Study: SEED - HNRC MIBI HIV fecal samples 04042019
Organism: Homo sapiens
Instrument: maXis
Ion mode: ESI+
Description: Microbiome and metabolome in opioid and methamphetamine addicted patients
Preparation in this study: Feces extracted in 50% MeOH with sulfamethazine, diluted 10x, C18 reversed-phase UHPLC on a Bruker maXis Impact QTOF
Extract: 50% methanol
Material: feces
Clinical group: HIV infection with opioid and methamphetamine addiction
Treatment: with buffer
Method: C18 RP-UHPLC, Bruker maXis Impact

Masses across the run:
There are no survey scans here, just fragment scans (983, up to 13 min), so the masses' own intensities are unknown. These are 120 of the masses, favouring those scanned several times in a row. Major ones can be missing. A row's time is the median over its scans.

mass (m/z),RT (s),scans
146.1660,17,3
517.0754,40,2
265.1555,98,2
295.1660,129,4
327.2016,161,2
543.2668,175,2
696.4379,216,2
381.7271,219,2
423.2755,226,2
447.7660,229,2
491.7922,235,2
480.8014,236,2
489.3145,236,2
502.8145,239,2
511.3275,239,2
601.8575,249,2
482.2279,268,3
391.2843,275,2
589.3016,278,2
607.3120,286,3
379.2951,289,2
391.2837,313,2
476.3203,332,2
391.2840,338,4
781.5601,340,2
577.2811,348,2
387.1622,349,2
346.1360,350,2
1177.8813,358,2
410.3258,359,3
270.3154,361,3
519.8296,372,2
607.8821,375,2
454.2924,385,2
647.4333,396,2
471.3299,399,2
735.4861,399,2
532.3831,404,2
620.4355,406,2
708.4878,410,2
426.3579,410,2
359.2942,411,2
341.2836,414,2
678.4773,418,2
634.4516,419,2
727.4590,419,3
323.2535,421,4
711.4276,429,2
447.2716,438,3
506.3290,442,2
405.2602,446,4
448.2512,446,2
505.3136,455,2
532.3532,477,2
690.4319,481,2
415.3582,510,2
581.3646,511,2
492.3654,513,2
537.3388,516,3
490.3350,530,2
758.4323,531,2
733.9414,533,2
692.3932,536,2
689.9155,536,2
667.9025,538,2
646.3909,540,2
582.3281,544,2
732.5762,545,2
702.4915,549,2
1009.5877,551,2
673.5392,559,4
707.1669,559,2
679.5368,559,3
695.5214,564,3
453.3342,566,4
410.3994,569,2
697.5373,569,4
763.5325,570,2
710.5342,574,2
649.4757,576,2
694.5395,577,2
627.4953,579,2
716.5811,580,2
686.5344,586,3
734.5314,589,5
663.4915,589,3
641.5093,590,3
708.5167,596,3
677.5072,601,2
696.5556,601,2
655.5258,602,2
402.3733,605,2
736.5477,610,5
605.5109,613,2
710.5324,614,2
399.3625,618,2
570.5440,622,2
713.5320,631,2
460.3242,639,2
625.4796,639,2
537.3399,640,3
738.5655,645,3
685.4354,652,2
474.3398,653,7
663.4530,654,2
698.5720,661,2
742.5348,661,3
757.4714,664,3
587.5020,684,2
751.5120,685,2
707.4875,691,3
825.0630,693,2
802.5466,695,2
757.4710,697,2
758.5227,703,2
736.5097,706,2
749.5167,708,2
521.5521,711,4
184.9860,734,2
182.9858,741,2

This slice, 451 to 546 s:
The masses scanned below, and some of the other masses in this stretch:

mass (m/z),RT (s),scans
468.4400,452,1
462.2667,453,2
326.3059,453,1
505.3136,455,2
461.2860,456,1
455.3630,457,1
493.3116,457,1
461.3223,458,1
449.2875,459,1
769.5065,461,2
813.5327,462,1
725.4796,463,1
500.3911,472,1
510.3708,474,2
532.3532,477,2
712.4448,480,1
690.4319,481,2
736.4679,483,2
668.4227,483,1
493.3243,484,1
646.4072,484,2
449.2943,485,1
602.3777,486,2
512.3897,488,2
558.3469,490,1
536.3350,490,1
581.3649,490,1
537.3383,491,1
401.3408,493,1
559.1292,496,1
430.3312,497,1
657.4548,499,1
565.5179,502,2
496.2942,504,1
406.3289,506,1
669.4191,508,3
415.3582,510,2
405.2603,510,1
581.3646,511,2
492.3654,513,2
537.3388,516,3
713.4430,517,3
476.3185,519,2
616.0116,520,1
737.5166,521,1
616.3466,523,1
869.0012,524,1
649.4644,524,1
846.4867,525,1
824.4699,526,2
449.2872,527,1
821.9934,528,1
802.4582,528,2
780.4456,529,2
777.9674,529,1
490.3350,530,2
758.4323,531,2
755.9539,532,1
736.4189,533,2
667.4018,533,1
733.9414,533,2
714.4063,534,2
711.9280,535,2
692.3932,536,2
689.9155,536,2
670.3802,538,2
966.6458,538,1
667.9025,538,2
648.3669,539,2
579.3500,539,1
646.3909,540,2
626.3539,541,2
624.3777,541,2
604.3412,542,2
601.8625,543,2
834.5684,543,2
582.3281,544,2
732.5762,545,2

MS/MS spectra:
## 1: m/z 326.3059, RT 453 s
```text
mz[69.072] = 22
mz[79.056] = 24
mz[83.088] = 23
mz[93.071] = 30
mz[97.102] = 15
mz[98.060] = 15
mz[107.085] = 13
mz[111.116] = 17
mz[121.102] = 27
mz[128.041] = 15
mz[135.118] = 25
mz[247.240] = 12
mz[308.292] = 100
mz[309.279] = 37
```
Composition C20H40NO2+; not identified further.

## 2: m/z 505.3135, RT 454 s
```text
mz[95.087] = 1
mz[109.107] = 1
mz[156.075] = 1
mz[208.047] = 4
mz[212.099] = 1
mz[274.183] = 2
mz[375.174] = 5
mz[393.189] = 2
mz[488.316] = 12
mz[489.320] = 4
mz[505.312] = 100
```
Tentative composition C27H46NaO7+. This ion alone may not settle the call.

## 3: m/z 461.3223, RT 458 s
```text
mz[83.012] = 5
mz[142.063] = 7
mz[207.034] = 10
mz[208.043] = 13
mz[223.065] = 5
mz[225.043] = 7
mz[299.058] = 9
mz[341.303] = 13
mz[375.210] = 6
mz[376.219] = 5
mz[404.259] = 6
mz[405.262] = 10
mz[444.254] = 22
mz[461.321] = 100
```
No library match. No formula scored well. Precursor loses C4H8 to 405.262.

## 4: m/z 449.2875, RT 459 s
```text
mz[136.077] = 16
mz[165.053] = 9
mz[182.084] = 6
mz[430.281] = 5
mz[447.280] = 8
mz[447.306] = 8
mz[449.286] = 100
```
Tentative composition C24H42NaO6+. This ion alone may not settle the call.

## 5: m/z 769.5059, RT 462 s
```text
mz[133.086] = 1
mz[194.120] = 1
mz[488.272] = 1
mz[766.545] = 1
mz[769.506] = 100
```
Composition C40H74NaO12+; not identified further. This ion alone may not settle the call.

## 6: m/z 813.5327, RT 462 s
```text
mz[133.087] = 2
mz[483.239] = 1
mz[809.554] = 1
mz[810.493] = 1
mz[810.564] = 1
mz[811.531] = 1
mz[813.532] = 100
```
Composition C42H78NaO13+; not identified further. This ion alone may not settle the call.

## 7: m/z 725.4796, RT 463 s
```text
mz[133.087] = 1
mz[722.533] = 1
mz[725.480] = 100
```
C38H70NaO11+; most likely C38H70O11 as [M+Na]+. No structure assigned. This ion alone may not settle the call.

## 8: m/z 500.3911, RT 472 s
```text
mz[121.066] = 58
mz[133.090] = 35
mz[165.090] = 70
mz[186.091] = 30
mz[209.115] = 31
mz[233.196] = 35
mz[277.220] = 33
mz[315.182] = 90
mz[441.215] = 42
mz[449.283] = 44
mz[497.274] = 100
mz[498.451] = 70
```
Tentative composition C28H54NO6+. A better scan would help confirm this.

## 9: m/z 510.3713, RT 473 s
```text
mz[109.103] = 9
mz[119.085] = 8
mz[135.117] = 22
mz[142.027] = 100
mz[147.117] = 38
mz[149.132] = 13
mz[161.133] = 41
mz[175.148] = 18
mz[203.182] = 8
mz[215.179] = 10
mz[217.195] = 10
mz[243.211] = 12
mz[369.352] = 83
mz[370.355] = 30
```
Level 2: C29H52NO4P | [M+H]+ | CC(C)CCCC(C)C1CCC2C3CC=C4CC(OP(=O)(O)OCCN)CCC4(C)C3CCC12C.
Peaks:
- m/z 109.103 C8H13+
- m/z 135.117 C10H15+
- m/z 142.027 C2H9NO4P+
- m/z 147.117 C11H15+
- m/z 161.133 C12H17+
- m/z 175.148 C13H19+
- m/z 217.195 C16H25+
- m/z 243.211 C18H27+
- m/z 369.352 C27H45+ (*C1CCC2(C)C(=CCC3C2CCC2(C)C(C(C)CCCC(C)C)CCC32)C1)

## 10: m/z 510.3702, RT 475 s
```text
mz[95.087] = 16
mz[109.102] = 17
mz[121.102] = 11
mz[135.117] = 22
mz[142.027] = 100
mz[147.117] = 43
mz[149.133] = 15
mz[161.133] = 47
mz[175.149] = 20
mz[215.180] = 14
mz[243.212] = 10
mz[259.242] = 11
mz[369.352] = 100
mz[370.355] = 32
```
[M+H]+ of C29H52NO4P; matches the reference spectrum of C1C=C2CC(OP(=O)(O)OCCN)CCC2(C)C2CCC3(C)C(C(C)CCCC(C)C)CCC3C12.
Peaks:
- m/z 95.087 C7H11+
- m/z 109.102 C8H13+
- m/z 121.102 C9H13+
- m/z 135.117 C10H15+
- m/z 142.027 C2H9NO4P+
- m/z 147.117 C11H15+
- m/z 149.133 C11H17+
- m/z 161.133 C12H17+
- m/z 175.149 C13H19+
- m/z 215.180 C16H23+
- m/z 243.212 C18H27+
- m/z 259.242 C19H31+
- m/z 369.352 C27H45+ (*C1CCC2(C)C(=CCC3C2CCC2(C)C(C(C)CCCC(C)C)CCC32)C1)

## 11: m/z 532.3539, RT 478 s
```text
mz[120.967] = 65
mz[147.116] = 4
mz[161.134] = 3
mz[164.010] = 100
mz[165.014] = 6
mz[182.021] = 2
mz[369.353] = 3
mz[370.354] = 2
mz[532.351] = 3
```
Elutes with scan 9, and the two masses fit one molecule, C29H52NO4P, as [M+H]+ there and [M+Na]+ here. [M+Na]+ of C29H52NO4P; a weak lead is CC(C)CCCC(C)C1CCC2C3CC=C4CC(OP(=O)(O)OCCN)CCC4(C)C3CCC12C or something close to it. Likely class: Steroids and steroid derivatives.
Peaks:
- m/z 164.010 C2H8NNaO4P+
- m/z 532.351 C29H52NNaO4P+ (precursor)
Structure candidates for C29H52NO4P [M+Na]+, most likely first:
- CC(C)CCCC(C)C1CCC2C3CC=C4CC(OP(=O)(O)OCCN)CCC4(C)C3CCC12C: 0.25
- not listed: 0.75

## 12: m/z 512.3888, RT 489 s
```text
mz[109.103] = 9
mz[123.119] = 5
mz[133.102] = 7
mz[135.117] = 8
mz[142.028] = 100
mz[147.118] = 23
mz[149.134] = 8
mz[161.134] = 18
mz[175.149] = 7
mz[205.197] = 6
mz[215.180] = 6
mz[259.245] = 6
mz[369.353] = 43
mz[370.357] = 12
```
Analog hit: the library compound | CC(C)CCCC(C)C1CCC2C3CC=C4CC(OP(=O)(O)OCCN)CCC4(C)C3CCC12C | [M+H]+ | delta +2.0157 | +H2. Formula C29H54NO4P, [M+H]+. Likely change: two more hydrogens (a reduced form). Treat the relationship as a lead only.
Peaks:
- m/z 133.102 C10H13+
- m/z 135.117 C10H15+
- m/z 142.028 C2H9NO4P+
- m/z 147.118 C11H15+
- m/z 149.134 C11H17+
- m/z 161.134 C12H17+
- m/z 175.149 C13H19+
- m/z 205.197 C15H25+
- m/z 215.180 C16H23+
- m/z 369.353 C27H45+

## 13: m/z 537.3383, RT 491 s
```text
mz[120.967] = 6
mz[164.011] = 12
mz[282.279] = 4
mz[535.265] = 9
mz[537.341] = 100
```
Reads as siloxane background ion. A better scan would help confirm this.

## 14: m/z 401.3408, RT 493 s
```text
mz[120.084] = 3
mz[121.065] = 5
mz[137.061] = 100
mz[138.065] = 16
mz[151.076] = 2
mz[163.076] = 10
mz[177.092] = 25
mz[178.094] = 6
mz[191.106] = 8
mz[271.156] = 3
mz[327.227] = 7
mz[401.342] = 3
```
Composition C27H45O2+; not identified further.
Peaks:
- m/z 121.065 C8H9O+
- m/z 137.061 C8H9O2+
- m/z 163.076 C10H11O2+
- m/z 177.092 C11H13O2+
- m/z 191.106 C12H15O2+
- m/z 401.342 C27H45O2+ (precursor)

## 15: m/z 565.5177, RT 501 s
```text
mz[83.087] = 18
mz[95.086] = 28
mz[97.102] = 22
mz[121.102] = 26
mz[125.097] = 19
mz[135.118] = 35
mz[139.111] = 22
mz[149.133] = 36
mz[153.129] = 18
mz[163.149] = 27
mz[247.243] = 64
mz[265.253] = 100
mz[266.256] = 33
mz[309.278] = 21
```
Composition C36H69O4+; not identified further. Likely class: Fatty Acyls.
Peaks:
- m/z 83.087 C6H11+
- m/z 95.086 C7H11+
- m/z 97.102 C7H13+
- m/z 121.102 C9H13+
- m/z 125.097 C8H13O+
- m/z 135.118 C10H15+
- m/z 139.111 C9H15O+
- m/z 149.133 C11H17+
- m/z 153.129 C10H17O+
- m/z 163.149 C12H19+
- m/z 247.243 C18H31+
- m/z 265.253 C18H33O+
- m/z 309.278 C20H37O2+

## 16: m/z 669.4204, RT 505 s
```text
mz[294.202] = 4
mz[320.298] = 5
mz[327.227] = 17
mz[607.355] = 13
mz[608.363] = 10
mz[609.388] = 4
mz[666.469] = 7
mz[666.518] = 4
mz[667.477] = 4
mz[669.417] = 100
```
Tentative composition C34H62NaO11+. This ion alone may not settle the call.

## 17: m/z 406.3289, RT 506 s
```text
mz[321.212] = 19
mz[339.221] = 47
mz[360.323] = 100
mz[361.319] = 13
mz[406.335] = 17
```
Tentative composition C25H44NO3+. A better scan would help confirm this.

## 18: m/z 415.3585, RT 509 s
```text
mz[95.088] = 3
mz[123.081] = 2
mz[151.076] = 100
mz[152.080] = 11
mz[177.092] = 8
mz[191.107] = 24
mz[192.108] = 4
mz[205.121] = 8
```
C28H47O2+; most likely C28H46O2 as [M+H]+. No structure assigned.
Peaks:
- m/z 151.076 C9H11O2+
- m/z 177.092 C11H13O2+
- m/z 191.107 C12H15O2+
Structure candidates for C28H46O2 [M+H]+, most likely first:
- CC(C)=CCCC(C)CCCC(C)CCCC1(C)CCc2cc(O)c(C)c(C)c2O1: 0.28
- CC(C)=CCCC(C)CCCC(C)CCCC1(C)CCc2c(C)c(O)cc(C)c2O1: 0.13
- not listed: 0.59

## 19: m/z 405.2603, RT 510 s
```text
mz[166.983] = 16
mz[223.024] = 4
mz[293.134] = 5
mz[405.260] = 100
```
Tentative composition C22H38NaO5+.

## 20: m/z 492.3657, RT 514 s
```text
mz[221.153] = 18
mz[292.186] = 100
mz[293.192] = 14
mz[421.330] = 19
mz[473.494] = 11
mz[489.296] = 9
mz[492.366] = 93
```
Composition C27H51NNaO5+; not identified further. This ion alone may not settle the call.

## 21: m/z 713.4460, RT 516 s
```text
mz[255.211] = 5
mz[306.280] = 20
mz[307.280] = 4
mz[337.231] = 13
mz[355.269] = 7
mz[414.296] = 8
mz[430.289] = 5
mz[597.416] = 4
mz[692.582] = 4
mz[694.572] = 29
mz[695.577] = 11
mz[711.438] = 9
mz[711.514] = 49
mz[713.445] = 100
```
Tentative composition C36H66NaO12+. This ion alone may not settle the call.

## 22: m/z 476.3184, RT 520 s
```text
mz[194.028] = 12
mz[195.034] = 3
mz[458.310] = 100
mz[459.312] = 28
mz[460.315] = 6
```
Tentative composition C28H46NO3S+.
Peaks:
- m/z 194.028 C9H8NO2S+
- m/z 458.310 C28H44NO2S+ loss of H2O

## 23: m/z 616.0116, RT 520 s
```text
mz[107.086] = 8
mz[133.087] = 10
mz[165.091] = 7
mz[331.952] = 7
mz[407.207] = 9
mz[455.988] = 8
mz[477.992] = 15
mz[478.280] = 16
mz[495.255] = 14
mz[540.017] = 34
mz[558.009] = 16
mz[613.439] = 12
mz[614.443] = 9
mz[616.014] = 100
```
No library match. No formula scored well. Low-mass fragments fit 133.087 C6H13O3+, 107.086 C8H11+. Commonly read as 133.087 (polyethylene glycol unit), though other structures fit.

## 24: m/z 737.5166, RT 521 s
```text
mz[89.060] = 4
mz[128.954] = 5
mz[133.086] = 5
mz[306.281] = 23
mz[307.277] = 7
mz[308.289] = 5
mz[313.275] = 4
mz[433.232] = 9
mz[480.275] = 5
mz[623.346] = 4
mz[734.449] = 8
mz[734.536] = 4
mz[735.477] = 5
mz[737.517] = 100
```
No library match. No formula scored well. Low-mass fragments fit 133.086 C6H13O3+, 89.060 C4H9O2+. Commonly read as 133.086 (polyethylene glycol unit), 89.060 (polyethylene glycol unit), though other structures fit.

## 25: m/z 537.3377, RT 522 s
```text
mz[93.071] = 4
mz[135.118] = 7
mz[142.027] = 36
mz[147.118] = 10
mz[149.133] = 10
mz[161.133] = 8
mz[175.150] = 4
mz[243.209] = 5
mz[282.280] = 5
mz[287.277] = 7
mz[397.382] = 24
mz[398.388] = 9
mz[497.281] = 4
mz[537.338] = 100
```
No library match. No formula scored well. Low-mass fragments fit 161.133 C12H17+, 149.133 C11H17+, 93.071 C7H9+.

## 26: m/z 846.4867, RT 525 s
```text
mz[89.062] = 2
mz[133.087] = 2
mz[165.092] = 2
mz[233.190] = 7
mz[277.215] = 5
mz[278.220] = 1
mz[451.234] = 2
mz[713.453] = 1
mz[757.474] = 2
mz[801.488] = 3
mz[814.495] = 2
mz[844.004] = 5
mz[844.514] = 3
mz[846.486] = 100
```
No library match. No formula scored well. Low-mass fragments fit 165.092 C10H13O2+, 133.087 C6H13O3+. Commonly read as 133.087 (polyethylene glycol unit), though other structures fit.

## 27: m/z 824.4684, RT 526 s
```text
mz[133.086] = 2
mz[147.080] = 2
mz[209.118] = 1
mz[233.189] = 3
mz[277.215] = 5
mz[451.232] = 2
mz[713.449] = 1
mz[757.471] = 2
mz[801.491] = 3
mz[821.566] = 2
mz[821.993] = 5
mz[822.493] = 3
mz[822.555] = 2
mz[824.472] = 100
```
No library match. No formula scored well.

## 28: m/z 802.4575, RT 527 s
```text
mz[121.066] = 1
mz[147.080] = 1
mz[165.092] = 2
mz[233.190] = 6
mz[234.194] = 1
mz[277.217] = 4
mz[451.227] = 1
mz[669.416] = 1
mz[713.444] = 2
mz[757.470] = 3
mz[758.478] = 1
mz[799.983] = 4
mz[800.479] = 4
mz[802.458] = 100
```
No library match. No formula scored well. Low-mass fragments fit 165.092 C10H13O2+.

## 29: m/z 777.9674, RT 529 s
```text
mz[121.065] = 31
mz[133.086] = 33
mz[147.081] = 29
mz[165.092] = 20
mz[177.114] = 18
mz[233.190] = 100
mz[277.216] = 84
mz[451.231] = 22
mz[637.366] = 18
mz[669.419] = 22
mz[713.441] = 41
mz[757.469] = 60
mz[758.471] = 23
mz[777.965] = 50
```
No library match. No formula scored well.

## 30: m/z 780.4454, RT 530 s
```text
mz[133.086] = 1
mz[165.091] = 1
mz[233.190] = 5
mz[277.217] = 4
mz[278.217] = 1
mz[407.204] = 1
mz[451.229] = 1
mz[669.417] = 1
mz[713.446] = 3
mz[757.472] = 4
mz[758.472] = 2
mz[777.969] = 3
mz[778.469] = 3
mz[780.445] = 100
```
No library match. No formula scored well.

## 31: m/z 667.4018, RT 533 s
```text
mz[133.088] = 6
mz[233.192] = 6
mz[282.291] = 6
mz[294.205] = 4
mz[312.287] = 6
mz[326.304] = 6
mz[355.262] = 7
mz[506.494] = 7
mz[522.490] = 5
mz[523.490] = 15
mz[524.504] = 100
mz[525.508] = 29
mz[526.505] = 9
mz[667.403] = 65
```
Tentative composition C34H60NaO11+. This ion alone may not settle the call. Much of the strong signal is not assigned to this ion.

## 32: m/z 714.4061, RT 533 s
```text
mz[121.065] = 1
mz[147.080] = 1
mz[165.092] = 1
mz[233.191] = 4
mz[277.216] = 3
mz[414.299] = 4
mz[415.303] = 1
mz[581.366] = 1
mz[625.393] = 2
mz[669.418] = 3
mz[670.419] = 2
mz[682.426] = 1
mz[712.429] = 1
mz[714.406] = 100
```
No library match. No formula scored well.

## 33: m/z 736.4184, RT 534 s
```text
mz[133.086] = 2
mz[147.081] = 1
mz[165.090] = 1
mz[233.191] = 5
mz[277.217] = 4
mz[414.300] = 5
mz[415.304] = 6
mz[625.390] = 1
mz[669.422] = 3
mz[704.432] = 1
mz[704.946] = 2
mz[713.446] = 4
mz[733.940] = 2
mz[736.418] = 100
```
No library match. No formula scored well.

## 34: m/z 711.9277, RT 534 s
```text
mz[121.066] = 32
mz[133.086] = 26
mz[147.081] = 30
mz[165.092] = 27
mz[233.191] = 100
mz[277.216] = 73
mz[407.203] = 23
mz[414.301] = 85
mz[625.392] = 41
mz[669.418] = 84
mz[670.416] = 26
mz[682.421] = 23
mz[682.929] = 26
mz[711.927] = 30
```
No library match. No formula scored well. Low-mass fragments fit 133.086 C6H13O3+, 121.066 C8H9O+. Commonly read as 133.086 (polyethylene glycol unit), though other structures fit.

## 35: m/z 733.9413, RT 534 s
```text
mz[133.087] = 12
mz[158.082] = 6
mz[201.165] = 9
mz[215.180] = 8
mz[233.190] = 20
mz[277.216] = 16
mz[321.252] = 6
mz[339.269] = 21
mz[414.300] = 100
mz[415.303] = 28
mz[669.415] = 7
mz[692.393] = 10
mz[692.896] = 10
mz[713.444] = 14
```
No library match. No formula scored well. Low-mass fragments fit 158.082 C7H12NO3+, 133.087 C6H13O3+.

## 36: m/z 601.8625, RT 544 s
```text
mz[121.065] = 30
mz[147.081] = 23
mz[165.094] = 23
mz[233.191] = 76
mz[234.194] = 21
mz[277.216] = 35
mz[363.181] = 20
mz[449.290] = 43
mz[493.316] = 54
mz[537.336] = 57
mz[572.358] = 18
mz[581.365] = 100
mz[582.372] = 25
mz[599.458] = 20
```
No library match. No formula scored well. Low-mass fragments fit 121.065 C8H9O+.

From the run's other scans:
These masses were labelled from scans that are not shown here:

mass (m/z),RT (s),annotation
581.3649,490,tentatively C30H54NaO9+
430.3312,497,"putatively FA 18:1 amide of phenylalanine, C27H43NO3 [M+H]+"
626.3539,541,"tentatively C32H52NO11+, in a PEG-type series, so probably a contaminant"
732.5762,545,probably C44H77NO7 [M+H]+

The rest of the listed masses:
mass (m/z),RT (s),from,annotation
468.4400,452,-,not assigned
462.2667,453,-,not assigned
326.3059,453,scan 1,probably C20H40NO2+
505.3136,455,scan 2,tentatively C27H46NaO7+
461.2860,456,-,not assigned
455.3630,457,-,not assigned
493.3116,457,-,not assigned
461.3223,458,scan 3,not assigned
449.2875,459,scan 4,tentatively C24H42NaO6+
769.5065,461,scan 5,probably C40H74NaO12+
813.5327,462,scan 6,probably C42H78NaO13+
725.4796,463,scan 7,probably C38H70O11 [M+Na]+
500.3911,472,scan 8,tentatively C28H54NO6+
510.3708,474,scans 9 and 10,"putatively CC(C)CCCC(C)C1CCC2C3CC=C4CC(OP(=O)(O)OCCN)CCC4(C)C3CCC12C, C29H52NO4P [M+H]+"
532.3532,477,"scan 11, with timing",probably [M+Na]+ of the molecule that gives 510.3708 (C29H52NO4P)
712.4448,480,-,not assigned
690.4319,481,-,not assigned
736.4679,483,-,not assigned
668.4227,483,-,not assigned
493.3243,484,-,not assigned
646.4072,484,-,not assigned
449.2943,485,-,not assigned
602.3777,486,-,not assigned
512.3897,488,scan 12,probably C29H54NO4P [M+H]+
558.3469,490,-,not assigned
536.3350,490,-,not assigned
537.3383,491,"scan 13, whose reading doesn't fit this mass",not assigned
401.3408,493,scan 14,C27H45O2+
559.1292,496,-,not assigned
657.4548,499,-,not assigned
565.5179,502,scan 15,C36H69O4+
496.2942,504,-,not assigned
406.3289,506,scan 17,tentatively C25H44NO3+
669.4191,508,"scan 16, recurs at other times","tentatively C34H62NaO11+ (perhaps background, or a peak's tail)"
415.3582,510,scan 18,probably C28H46O2 [M+H]+
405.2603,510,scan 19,tentatively C22H38NaO5+
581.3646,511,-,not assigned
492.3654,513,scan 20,probably C27H51NNaO5+
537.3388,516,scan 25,not assigned
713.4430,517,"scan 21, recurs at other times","tentatively C36H66NaO12+ (perhaps background, or a peak's tail)"
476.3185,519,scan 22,tentatively C28H46NO3S+
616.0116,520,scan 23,not assigned
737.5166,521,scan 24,not assigned
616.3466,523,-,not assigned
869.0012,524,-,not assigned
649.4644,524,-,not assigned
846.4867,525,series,"probably an ethoxylated polymer, one of a series with steps of C2H4O"
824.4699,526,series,"probably an ethoxylated polymer, one of a series with steps of C2H4O"
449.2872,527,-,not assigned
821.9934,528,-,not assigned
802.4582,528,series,"probably an ethoxylated polymer, one of a series with steps of C2H4O"
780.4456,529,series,"probably an ethoxylated polymer, one of a series with steps of C2H4O"
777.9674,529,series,"probably an ethoxylated polymer, one of a series with steps of C2H4O"
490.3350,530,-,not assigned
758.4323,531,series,"probably an ethoxylated polymer, one of a series with steps of C2H4O"
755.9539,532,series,"probably an ethoxylated polymer, one of a series with steps of C2H4O"
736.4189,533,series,"probably an ethoxylated polymer, one of a series with steps of C2H4O"
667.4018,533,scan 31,tentatively C34H60NaO11+ (the spectrum may be mixed)
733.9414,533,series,"probably an ethoxylated polymer, one of a series with steps of C2H4O"
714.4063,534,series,"probably an ethoxylated polymer, one of a series with steps of C2H4O"
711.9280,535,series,"probably an ethoxylated polymer, one of a series with steps of C2H4O"
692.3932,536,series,"probably an ethoxylated polymer, one of a series with steps of C2H4O"
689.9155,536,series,"probably an ethoxylated polymer, one of a series with steps of C2H4O"
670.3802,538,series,"probably an ethoxylated polymer, one of a series with steps of C2H4O"
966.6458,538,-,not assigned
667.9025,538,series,"probably an ethoxylated polymer, one of a series with steps of C2H4O"
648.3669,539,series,"probably an ethoxylated polymer, one of a series with steps of C2H4O"
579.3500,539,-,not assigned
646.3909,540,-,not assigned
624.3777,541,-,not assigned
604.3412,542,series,"probably an ethoxylated polymer, one of a series with steps of C2H4O"
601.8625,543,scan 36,not assigned
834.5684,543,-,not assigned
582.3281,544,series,"probably an ethoxylated polymer, one of a series with steps of C2H4O"

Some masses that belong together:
- At 474 s, 2 masses probably come from one molecule, putatively CC(C)CCCC(C)C1CCC2C3CC=C4CC(OP(=O)(O)OCCN)CCC4(C)C3CCC12C (C29H52NO4P): 510.3708 [M+H]+ and 532.3532 [M+Na]+.